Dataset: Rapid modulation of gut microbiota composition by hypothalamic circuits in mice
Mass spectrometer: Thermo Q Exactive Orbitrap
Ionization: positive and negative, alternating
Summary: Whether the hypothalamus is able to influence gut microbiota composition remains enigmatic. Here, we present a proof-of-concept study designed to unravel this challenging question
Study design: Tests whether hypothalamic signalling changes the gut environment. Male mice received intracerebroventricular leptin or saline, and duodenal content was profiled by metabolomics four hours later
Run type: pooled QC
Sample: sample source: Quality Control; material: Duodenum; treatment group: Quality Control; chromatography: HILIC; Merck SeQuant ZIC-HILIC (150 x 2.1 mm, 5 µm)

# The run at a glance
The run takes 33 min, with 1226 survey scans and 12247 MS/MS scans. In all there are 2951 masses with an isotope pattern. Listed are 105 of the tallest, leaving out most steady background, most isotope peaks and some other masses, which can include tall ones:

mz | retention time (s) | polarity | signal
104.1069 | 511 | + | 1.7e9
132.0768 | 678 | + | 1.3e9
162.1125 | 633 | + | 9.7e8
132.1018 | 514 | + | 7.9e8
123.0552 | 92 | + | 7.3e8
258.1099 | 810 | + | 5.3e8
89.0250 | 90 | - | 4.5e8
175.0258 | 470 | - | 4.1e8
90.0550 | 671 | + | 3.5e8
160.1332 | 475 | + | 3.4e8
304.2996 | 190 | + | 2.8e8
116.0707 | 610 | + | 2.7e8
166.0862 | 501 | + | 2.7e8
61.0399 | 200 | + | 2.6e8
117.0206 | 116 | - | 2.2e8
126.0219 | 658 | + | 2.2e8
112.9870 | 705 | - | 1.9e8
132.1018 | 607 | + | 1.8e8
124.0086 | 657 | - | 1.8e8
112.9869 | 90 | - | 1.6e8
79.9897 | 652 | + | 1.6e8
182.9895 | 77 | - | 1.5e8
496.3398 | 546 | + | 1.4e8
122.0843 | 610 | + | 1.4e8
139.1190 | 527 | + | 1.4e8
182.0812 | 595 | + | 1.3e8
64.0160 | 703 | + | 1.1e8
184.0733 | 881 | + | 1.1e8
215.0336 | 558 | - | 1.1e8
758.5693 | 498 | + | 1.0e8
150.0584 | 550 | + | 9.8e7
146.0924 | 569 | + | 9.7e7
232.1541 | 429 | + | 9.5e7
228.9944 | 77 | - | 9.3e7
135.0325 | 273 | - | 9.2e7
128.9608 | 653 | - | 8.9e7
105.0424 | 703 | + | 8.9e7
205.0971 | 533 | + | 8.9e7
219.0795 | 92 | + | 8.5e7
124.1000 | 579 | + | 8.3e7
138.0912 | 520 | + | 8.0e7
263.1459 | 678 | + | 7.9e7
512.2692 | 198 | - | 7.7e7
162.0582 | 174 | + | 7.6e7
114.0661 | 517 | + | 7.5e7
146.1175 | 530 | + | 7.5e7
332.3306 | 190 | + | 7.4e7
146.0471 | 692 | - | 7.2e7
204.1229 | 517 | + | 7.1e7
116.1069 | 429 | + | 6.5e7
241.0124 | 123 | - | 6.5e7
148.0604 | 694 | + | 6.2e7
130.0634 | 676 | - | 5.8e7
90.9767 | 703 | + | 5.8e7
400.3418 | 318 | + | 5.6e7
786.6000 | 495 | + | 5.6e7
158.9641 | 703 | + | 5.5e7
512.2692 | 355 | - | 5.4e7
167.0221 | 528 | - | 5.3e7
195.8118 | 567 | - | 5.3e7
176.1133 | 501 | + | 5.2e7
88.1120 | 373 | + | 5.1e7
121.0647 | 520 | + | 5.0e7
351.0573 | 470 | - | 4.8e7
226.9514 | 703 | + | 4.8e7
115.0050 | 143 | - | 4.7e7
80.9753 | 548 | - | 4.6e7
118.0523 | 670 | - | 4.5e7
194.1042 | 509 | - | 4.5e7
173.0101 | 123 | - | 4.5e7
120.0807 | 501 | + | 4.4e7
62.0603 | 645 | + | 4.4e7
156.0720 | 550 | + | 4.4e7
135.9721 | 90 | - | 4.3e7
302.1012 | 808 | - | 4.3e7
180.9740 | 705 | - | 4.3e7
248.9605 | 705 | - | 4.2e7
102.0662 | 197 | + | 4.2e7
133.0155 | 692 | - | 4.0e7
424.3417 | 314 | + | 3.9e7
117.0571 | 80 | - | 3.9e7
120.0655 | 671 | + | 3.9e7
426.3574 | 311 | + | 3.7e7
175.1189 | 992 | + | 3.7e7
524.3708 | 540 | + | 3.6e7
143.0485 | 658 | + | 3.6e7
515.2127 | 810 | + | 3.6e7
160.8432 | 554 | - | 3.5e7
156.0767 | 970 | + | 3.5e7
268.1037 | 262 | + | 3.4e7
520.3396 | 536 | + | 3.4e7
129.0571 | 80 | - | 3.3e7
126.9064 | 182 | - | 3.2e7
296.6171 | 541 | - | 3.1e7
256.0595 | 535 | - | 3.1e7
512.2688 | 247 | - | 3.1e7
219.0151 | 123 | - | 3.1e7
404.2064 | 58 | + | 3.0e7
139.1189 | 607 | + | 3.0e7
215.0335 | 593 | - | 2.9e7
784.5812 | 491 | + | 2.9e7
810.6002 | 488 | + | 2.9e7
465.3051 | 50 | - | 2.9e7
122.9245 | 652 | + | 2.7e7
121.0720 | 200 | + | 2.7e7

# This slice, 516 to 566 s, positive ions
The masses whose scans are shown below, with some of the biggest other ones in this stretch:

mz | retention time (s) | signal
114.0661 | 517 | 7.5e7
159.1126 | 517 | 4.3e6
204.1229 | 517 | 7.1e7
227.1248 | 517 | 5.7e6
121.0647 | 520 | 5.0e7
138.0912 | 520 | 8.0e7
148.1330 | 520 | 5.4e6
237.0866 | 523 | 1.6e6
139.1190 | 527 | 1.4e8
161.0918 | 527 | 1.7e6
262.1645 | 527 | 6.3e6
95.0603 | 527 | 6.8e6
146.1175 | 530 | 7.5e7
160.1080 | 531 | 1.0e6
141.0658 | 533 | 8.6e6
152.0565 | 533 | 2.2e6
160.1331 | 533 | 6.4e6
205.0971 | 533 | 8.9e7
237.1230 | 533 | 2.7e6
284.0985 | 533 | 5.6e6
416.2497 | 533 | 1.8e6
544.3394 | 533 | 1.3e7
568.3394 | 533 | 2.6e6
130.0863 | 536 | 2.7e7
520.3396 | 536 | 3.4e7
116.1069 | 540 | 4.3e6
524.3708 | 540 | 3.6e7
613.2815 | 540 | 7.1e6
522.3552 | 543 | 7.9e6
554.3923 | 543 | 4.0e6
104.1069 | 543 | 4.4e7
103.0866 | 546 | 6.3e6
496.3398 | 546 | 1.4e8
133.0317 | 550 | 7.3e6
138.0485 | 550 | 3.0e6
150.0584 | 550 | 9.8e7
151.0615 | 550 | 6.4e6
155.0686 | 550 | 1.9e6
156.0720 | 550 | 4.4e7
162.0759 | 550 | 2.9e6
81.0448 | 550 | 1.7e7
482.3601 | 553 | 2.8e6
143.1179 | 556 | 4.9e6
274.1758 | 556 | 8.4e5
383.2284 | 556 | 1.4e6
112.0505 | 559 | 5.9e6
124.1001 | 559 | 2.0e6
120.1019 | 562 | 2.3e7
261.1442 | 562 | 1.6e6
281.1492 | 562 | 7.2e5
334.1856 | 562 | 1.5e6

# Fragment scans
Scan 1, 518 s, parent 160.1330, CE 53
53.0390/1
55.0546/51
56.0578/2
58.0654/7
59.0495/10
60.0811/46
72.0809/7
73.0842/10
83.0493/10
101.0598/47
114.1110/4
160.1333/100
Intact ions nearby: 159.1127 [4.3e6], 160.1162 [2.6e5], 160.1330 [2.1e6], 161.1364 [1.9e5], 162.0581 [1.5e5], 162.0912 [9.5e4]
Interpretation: The ion is C8H18NO2+. Estimated probability 1.00.
Peaks:
- 160.1333 = C8H18NO2+ precursor
- 101.0598 = C5H9O2+ (loss of C3H9N)
- 83.0493 = C5H7O+
- 72.0809 = C4H10N+ (loss of C4H8O2)
- 60.0811 = C3H10N+
- 59.0495 = C3H7O+
- 58.0654 = C3H8N+
- 55.0546 = C4H7+

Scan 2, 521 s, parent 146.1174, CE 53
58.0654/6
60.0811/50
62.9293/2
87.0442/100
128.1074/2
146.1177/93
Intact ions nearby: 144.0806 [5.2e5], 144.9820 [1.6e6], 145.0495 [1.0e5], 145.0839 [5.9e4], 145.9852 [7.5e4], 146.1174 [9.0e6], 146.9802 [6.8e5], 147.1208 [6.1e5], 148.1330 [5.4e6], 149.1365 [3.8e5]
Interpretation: The ion is C7H16NO2+. Estimated probability 1.00.
Peaks:
- 146.1177 = C7H16NO2+ precursor
- 87.0442 = C4H7O2+ (loss of C3H9N)
- 60.0811 = C3H10N+ (loss of C4H6O2)
- 58.0654 = C3H8N+ (loss of C4H8O2)

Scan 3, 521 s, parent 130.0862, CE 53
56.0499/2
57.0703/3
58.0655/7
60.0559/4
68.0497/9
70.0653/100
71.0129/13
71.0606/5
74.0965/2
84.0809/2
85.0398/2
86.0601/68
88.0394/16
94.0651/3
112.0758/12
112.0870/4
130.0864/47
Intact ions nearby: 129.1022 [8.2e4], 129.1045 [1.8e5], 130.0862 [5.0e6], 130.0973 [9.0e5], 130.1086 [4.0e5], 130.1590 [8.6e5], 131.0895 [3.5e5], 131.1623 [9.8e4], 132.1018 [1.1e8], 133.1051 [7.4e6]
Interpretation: C6H12NO2+; most likely C6H11NO2 as [M+H]+. No structure assigned. Estimated probability 0.71.
Peaks:
- 130.0864 = C6H12NO2+ precursor
- 112.0758 = C6H10NO+ (loss of H2O)
- 88.0394 = C3H6NO2+ (loss of C3H6)
- 86.0601 = C4H8NO+ (loss of C2H4O)
- 71.0129 = C3H3O2+ (loss of C3H9N)
- 70.0653 = C4H8N+ (loss of C2H4O2)
- 68.0497 = C4H6N+ (loss of C2H6O2)
- 58.0655 = C3H8N+ (loss of C3H4O2)

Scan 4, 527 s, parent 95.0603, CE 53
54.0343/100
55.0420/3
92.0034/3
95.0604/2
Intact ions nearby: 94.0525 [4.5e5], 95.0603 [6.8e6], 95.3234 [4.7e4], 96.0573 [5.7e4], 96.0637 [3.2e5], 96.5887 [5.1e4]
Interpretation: The ion is C5H7N2+. Estimated probability 0.97.
Peaks:
- 95.0604 = C5H7N2+ precursor
- 54.0343 = C3H4N+ (loss of C2H3N)

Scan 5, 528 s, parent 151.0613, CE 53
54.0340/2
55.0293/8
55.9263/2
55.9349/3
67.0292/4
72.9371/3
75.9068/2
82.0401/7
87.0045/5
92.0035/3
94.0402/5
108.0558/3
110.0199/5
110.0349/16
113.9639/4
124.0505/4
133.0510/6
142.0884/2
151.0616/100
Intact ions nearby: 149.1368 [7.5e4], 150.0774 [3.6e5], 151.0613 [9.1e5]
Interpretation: The ion is C6H7N4O+. Estimated probability 1.00.
Peaks:
- 151.0616 = C6H7N4O+ precursor
- 133.0510 = C6H5N4+ (loss of H2O)
- 124.0505 = C5H6N3O+ (loss of HCN)
- 110.0349 = C4H4N3O+ (loss of C2H3N)
- 108.0558 = C5H6N3+ (loss of HNCO)
- 94.0402 = C4H4N3+ (loss of C2H3NO)
- 82.0401 = C3H4N3+ (loss of C3H3NO)
- 67.0292 = C3H3N2+ (loss of C3H4N2O)
- 55.0293 = C2H3N2+ (loss of C4H4N2O)
- 54.0340 = C3H4N+ (loss of C3H3N3O)

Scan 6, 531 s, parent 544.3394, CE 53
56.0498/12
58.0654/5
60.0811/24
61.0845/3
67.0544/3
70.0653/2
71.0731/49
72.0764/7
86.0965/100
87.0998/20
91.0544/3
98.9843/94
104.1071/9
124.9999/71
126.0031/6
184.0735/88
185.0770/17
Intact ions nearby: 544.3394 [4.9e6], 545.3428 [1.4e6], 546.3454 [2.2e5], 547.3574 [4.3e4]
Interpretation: Fragments are those of a lysophosphatidylcholine. Mass fits LPC 20:4, C28H50NO7P, as [M+H]+.
Peaks:
- 184.0735 = C5H15NO4P+
- 124.9999 = C2H6O4P+
- 104.1071 = C5H14NO+
- 98.9843 = H4O4P+
- 86.0965 = C5H12N+
- 60.0811 = C3H10N+
- 58.0654 = C3H8N+
- 56.0498 = C3H6N+

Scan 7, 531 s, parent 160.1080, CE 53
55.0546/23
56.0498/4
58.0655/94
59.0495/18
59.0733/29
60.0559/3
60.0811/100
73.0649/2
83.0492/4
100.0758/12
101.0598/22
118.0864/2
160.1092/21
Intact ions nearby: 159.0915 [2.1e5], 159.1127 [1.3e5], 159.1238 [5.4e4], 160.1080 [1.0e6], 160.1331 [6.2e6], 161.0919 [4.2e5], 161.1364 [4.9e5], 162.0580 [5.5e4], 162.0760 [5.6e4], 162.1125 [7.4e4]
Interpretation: The ion is C6H14N3O2+. Estimated probability 0.99.
Peaks:
- 160.1092 = C6H14N3O2+ precursor
- 101.0598 = C5H9O2+ (loss of CH5N3)
- 100.0758 = C5H10NO+ (loss of CH4N2O)
- 60.0811 = C3H10N+
- 59.0495 = C3H7O+
- 58.0655 = C3H8N+
- 55.0546 = C4H7+

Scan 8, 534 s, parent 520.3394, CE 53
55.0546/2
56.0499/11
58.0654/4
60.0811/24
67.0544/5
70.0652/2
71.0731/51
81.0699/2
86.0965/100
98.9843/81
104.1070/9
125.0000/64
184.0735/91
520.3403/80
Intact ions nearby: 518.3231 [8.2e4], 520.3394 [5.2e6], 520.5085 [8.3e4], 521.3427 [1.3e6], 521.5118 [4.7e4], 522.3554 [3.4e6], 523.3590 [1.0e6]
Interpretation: Fragments are those of a lysophosphatidylcholine. Mass fits LPC 18:2, C26H50NO7P, as [M+H]+.
Peaks:
- 520.3403 = C26H51NO7P+ precursor
- 184.0735 = C5H15NO4P+
- 125.0000 = C2H6O4P+
- 104.1070 = C5H14NO+
- 98.9843 = H4O4P+
- 86.0965 = C5H12N+
- 67.0544 = C5H7+
- 60.0811 = C3H10N+
- 58.0654 = C3H8N+
- 56.0499 = C3H6N+

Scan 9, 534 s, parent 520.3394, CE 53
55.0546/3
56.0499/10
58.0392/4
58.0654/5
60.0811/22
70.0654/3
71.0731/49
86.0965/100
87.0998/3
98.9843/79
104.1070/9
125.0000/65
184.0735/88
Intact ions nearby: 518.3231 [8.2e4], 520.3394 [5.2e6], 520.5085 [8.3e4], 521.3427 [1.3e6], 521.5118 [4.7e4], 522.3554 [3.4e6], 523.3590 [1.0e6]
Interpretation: [M+H]+ of LPC 18:2, C26H50NO7P (rule-based lipid annotation).
Peaks:
- 184.0735 = C5H15NO4P+
- 125.0000 = C2H6O4P+
- 104.1070 = C5H14NO+
- 98.9843 = H4O4P+
- 86.0965 = C5H12N+
- 60.0811 = C3H10N+
- 58.0654 = C3H8N+
- 56.0499 = C3H6N+

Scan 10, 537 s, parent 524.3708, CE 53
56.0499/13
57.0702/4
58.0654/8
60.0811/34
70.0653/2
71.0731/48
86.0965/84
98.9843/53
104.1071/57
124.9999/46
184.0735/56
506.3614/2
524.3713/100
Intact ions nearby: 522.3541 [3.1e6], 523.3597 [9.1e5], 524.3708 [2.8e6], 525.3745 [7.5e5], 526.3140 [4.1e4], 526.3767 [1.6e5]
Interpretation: LPC 18:0, C26H54NO7P, [M+H]+; lysophosphatidylcholine by its class-specific fragments.
Peaks:
- 524.3713 = C26H55NO7P+ precursor
- 184.0735 = C5H15NO4P+
- 124.9999 = C2H6O4P+
- 104.1071 = C5H14NO+
- 98.9843 = H4O4P+
- 86.0965 = C5H12N+
- 60.0811 = C3H10N+
- 58.0654 = C3H8N+
- 57.0702 = C4H9+
- 56.0499 = C3H6N+

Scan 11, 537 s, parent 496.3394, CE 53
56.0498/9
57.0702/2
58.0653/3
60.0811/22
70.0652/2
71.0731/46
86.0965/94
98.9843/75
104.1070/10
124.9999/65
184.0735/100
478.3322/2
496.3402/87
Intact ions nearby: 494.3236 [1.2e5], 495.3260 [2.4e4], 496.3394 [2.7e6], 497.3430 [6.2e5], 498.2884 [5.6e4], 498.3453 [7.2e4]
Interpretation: Fragments are those of a lysophosphatidylcholine. Mass fits LPC 16:0, C24H50NO7P, as [M+H]+.
Peaks:
- 496.3402 = C24H51NO7P+ precursor
- 184.0735 = C5H15NO4P+
- 124.9999 = C2H6O4P+
- 104.1070 = C5H14NO+
- 98.9843 = H4O4P+
- 86.0965 = C5H12N+
- 60.0811 = C3H10N+
- 56.0498 = C3H6N+

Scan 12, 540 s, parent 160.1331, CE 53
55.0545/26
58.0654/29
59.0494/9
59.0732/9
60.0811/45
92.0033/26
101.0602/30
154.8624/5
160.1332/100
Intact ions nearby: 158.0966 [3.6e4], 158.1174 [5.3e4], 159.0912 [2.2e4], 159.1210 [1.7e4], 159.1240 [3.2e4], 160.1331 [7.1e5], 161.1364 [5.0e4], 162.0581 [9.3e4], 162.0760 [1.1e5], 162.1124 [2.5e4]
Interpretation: The ion is C8H18NO2+. Estimated probability 1.00.
Peaks:
- 160.1332 = C8H18NO2+ precursor
- 101.0602 = C5H9O2+ (loss of C3H9N)
- 60.0811 = C3H10N+
- 59.0494 = C3H7O+
- 58.0654 = C3H8N+
- 55.0545 = C4H7+

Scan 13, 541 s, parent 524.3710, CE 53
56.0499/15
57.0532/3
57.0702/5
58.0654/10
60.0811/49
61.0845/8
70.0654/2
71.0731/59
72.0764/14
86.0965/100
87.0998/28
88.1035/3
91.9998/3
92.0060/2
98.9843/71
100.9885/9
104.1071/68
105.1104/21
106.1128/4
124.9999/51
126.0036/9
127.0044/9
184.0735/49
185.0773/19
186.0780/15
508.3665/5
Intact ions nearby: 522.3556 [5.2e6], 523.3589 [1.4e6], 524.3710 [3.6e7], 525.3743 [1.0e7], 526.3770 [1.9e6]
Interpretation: lysophosphatidylcholine; LPC 18:0; C26H54NO7P; [M+H]+.
Peaks:
- 184.0735 = C5H15NO4P+
- 124.9999 = C2H6O4P+
- 104.1071 = C5H14NO+
- 98.9843 = H4O4P+
- 86.0965 = C5H12N+
- 60.0811 = C3H10N+
- 58.0654 = C3H8N+
- 57.0702 = C4H9+
- 56.0499 = C3H6N+

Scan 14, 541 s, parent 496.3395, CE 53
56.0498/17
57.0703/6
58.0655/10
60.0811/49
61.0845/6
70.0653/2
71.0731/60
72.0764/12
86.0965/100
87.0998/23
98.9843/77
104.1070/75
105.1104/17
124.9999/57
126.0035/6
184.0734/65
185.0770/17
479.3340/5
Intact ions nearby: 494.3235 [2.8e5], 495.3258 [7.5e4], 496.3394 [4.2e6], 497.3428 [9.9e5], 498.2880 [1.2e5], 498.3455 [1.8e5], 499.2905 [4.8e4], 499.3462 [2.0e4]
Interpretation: Level 3: LPC 16:0 | C24H50NO7P | [M+H]+.
Peaks:
- 184.0734 = C5H15NO4P+
- 124.9999 = C2H6O4P+
- 104.1070 = C5H14NO+
- 98.9843 = H4O4P+
- 86.0965 = C5H12N+
- 60.0811 = C3H10N+
- 58.0655 = C3H8N+
- 57.0703 = C4H9+
- 56.0498 = C3H6N+

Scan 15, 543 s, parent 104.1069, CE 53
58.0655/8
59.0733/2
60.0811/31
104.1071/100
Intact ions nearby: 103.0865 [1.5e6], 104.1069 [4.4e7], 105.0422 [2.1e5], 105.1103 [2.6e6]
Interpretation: The ion is C5H14NO+. Estimated probability 1.00. Class: Organonitrogen compounds. Possibly formed in the source.
Peaks:
- 104.1071 = C5H14NO+ precursor
- 60.0811 = C3H10N+ (loss of C2H4O)
- 58.0655 = C3H8N+ (loss of C2H6O)

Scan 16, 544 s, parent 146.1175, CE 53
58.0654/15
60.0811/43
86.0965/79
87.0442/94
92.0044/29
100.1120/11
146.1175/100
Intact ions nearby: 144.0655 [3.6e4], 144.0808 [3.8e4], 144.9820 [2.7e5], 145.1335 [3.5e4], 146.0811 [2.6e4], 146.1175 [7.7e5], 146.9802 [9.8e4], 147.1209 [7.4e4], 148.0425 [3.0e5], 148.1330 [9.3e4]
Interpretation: The ion is C7H16NO2+. Estimated probability 1.00.
Peaks:
- 146.1175 = C7H16NO2+ precursor
- 100.1120 = C6H14N+ (loss of CH2O2)
- 87.0442 = C4H7O2+ (loss of C3H9N)
- 86.0965 = C5H12N+ (loss of C2H4O2)
- 60.0811 = C3H10N+ (loss of C4H6O2)
- 58.0654 = C3H8N+ (loss of C4H8O2)

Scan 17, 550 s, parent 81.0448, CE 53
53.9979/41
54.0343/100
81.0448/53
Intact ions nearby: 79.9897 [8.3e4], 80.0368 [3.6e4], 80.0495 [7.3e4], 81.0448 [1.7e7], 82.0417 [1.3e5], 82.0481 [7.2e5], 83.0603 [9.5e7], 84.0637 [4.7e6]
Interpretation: C4H5N2+; most likely C4H4N2 as [M+H]+. No structure assigned. Estimated probability 0.90.
Peaks:
- 81.0448 = C4H5N2+ precursor
- 54.0343 = C3H4N+ (loss of HCN)

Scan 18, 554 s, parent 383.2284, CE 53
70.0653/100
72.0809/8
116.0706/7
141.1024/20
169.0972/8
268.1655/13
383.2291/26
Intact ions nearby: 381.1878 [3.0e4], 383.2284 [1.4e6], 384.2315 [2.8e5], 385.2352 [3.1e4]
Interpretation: C18H31N4O5+; most likely C18H30N4O5 as [M+H]+. No structure assigned. Estimated probability 0.99. Class: Polypeptides.
Ranked candidates for C18H30N4O5 [M+H]+:
- CC(N)C(=O)N1CCCC1C(=O)NC(C(=O)N1CCCC1C(=O)O)C(C)C (in silico) (0.20)
- other (0.80)
Peaks:
- 383.2291 = C18H31N4O5+ precursor
- 268.1655 = C13H22N3O3+
- 169.0972 = C8H13N2O2+
- 141.1024 = C7H13N2O+
- 116.0706 = C5H10NO2+
- 72.0809 = C4H10N+
- 70.0653 = C4H8N+

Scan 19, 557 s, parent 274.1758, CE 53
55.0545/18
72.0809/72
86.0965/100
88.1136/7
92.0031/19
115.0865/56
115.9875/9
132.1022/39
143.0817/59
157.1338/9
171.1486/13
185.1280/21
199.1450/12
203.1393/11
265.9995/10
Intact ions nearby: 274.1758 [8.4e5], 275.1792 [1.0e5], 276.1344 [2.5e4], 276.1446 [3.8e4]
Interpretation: C12H24N3O4+; most likely C12H23N3O4 as [M+H]+. No structure assigned. Estimated probability 0.95.
Ranked candidates for C12H23N3O4 [M+H]+:
- Ala-Ala-Leu, CC(C)CC(NC(=O)C(C)NC(=O)C(C)N)C(=O)O (0.19)
- Ala-Ala-Ile, CCC(C)C(NC(=O)C(C)NC(=O)C(C)N)C(=O)O (0.14)
- other (0.67)
Peaks:
- 203.1393 = C9H19N2O3+ (loss of C3H5NO)
- 199.1450 = C10H19N2O2+ (loss of C2H5NO2)
- 185.1280 = C9H17N2O2+ (loss of C3H7NO2)
- 171.1486 = C9H19N2O+
- 157.1338 = C8H17N2O+
- 143.0817 = C6H11N2O2+
- 132.1022 = C6H14NO2+
- 115.0865 = C5H11N2O+
- 86.0965 = C5H12N+
- 72.0809 = C4H10N+
- 55.0545 = C4H7+

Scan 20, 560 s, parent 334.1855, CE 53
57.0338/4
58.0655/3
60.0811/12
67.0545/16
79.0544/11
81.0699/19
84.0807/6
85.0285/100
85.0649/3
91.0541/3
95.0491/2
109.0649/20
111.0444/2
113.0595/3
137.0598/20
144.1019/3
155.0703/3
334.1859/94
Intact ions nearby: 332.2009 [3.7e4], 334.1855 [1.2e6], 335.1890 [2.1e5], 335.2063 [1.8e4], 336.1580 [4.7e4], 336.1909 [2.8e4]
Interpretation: The ion is C15H28NO7+. Estimated probability 1.00. Class: Fatty Acyls.
Peaks:
- 334.1859 = C15H28NO7+ precursor
- 137.0598 = C8H9O2+
- 109.0649 = C7H9O+
- 85.0285 = C4H5O2+
- 84.0807 = C5H10N+
- 81.0699 = C6H9+
- 79.0544 = C6H7+
- 67.0545 = C5H7+
- 60.0811 = C3H10N+
- 57.0338 = C3H5O+

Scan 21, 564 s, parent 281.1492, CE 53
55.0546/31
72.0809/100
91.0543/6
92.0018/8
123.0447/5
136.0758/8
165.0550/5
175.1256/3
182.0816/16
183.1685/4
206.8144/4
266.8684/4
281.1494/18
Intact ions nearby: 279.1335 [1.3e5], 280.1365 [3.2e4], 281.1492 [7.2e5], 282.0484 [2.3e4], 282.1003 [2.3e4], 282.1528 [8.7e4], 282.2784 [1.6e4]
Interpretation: Level 2: Val-Tyr | C14H20N2O4 | [M+H]+ | CC(C)C(N)C(=O)NC(Cc1ccc(O)cc1)C(=O)O. Class: Carboxylic acids and derivatives.
Peaks:
- 281.1494 = C14H21N2O4+ precursor
- 182.0816 = C9H12NO3+ from *NC(Cc1ccc(O)cc1)C(=O)O
- 165.0550 = C9H9O3+ from *C(Cc1ccc(O)cc1)C(=O)O
- 136.0758 = C8H10NO+ tyrosine immonium
- 123.0447 = C7H7O2+
- 91.0543 = C7H7+ benzyl/tropylium
- 72.0809 = C4H10N+ valine immonium
- 55.0546 = C4H7+

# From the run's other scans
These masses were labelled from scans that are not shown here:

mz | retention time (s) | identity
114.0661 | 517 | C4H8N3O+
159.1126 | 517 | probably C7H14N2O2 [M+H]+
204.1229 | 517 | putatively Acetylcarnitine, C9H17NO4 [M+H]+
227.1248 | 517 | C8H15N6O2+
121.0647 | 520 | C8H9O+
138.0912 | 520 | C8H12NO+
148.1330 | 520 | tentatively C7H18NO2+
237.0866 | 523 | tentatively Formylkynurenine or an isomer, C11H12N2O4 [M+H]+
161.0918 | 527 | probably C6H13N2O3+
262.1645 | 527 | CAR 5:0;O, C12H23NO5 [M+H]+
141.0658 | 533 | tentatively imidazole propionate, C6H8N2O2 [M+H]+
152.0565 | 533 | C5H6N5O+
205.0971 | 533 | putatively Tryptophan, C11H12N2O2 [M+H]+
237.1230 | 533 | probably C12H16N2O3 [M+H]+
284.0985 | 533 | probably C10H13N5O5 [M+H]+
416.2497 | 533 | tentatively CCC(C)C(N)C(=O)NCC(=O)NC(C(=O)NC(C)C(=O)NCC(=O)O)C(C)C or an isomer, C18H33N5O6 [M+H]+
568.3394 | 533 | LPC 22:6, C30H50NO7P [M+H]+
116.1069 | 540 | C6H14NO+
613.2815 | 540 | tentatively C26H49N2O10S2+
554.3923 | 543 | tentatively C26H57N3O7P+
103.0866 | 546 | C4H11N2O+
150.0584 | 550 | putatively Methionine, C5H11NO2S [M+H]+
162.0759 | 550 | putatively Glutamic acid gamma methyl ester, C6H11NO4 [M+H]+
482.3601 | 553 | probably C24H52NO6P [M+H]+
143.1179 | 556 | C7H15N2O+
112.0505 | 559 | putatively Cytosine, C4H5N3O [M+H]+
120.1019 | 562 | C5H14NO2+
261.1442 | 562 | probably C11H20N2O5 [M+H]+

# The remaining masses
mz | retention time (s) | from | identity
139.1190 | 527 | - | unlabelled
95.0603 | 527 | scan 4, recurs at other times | C5H7N2+ (perhaps background, or a peak's tail)
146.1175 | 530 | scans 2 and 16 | C7H16NO2+
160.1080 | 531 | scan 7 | C6H14N3O2+
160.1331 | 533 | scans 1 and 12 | C8H18NO2+
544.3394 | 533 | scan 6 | LPC 20:4, C28H50NO7P [M+H]+
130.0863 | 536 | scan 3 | probably C6H11NO2 [M+H]+
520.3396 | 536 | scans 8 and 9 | LPC 18:2, C26H50NO7P [M+H]+
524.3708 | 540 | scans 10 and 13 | LPC 18:0, C26H54NO7P [M+H]+
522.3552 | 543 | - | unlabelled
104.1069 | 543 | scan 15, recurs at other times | C5H14NO+ (perhaps background, or a peak's tail)
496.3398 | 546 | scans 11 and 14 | LPC 16:0, C24H50NO7P [M+H]+
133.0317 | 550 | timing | probably [M+H-NH3]+ of the molecule that gives 150.0584 (putatively Methionine)
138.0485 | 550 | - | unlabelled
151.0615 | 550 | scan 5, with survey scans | probably an isotope peak of 150.0584, and not the ion that its scan alone suggests
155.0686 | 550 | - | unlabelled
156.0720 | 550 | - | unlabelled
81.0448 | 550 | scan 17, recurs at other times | probably C4H4N2 [M+H]+ (perhaps background, or a peak's tail)
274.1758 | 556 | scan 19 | probably C12H23N3O4 [M+H]+
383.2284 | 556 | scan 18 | probably C18H30N4O5 [M+H]+
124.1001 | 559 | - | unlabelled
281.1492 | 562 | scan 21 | putatively Val-Tyr, C14H20N2O4 [M+H]+
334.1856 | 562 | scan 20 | C15H28NO7+

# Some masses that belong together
- At 550 s, 2 masses probably come from one molecule, putatively Methionine (C5H11NO2S): 150.0584 [M+H]+ and 133.0317 [M+H-NH3]+.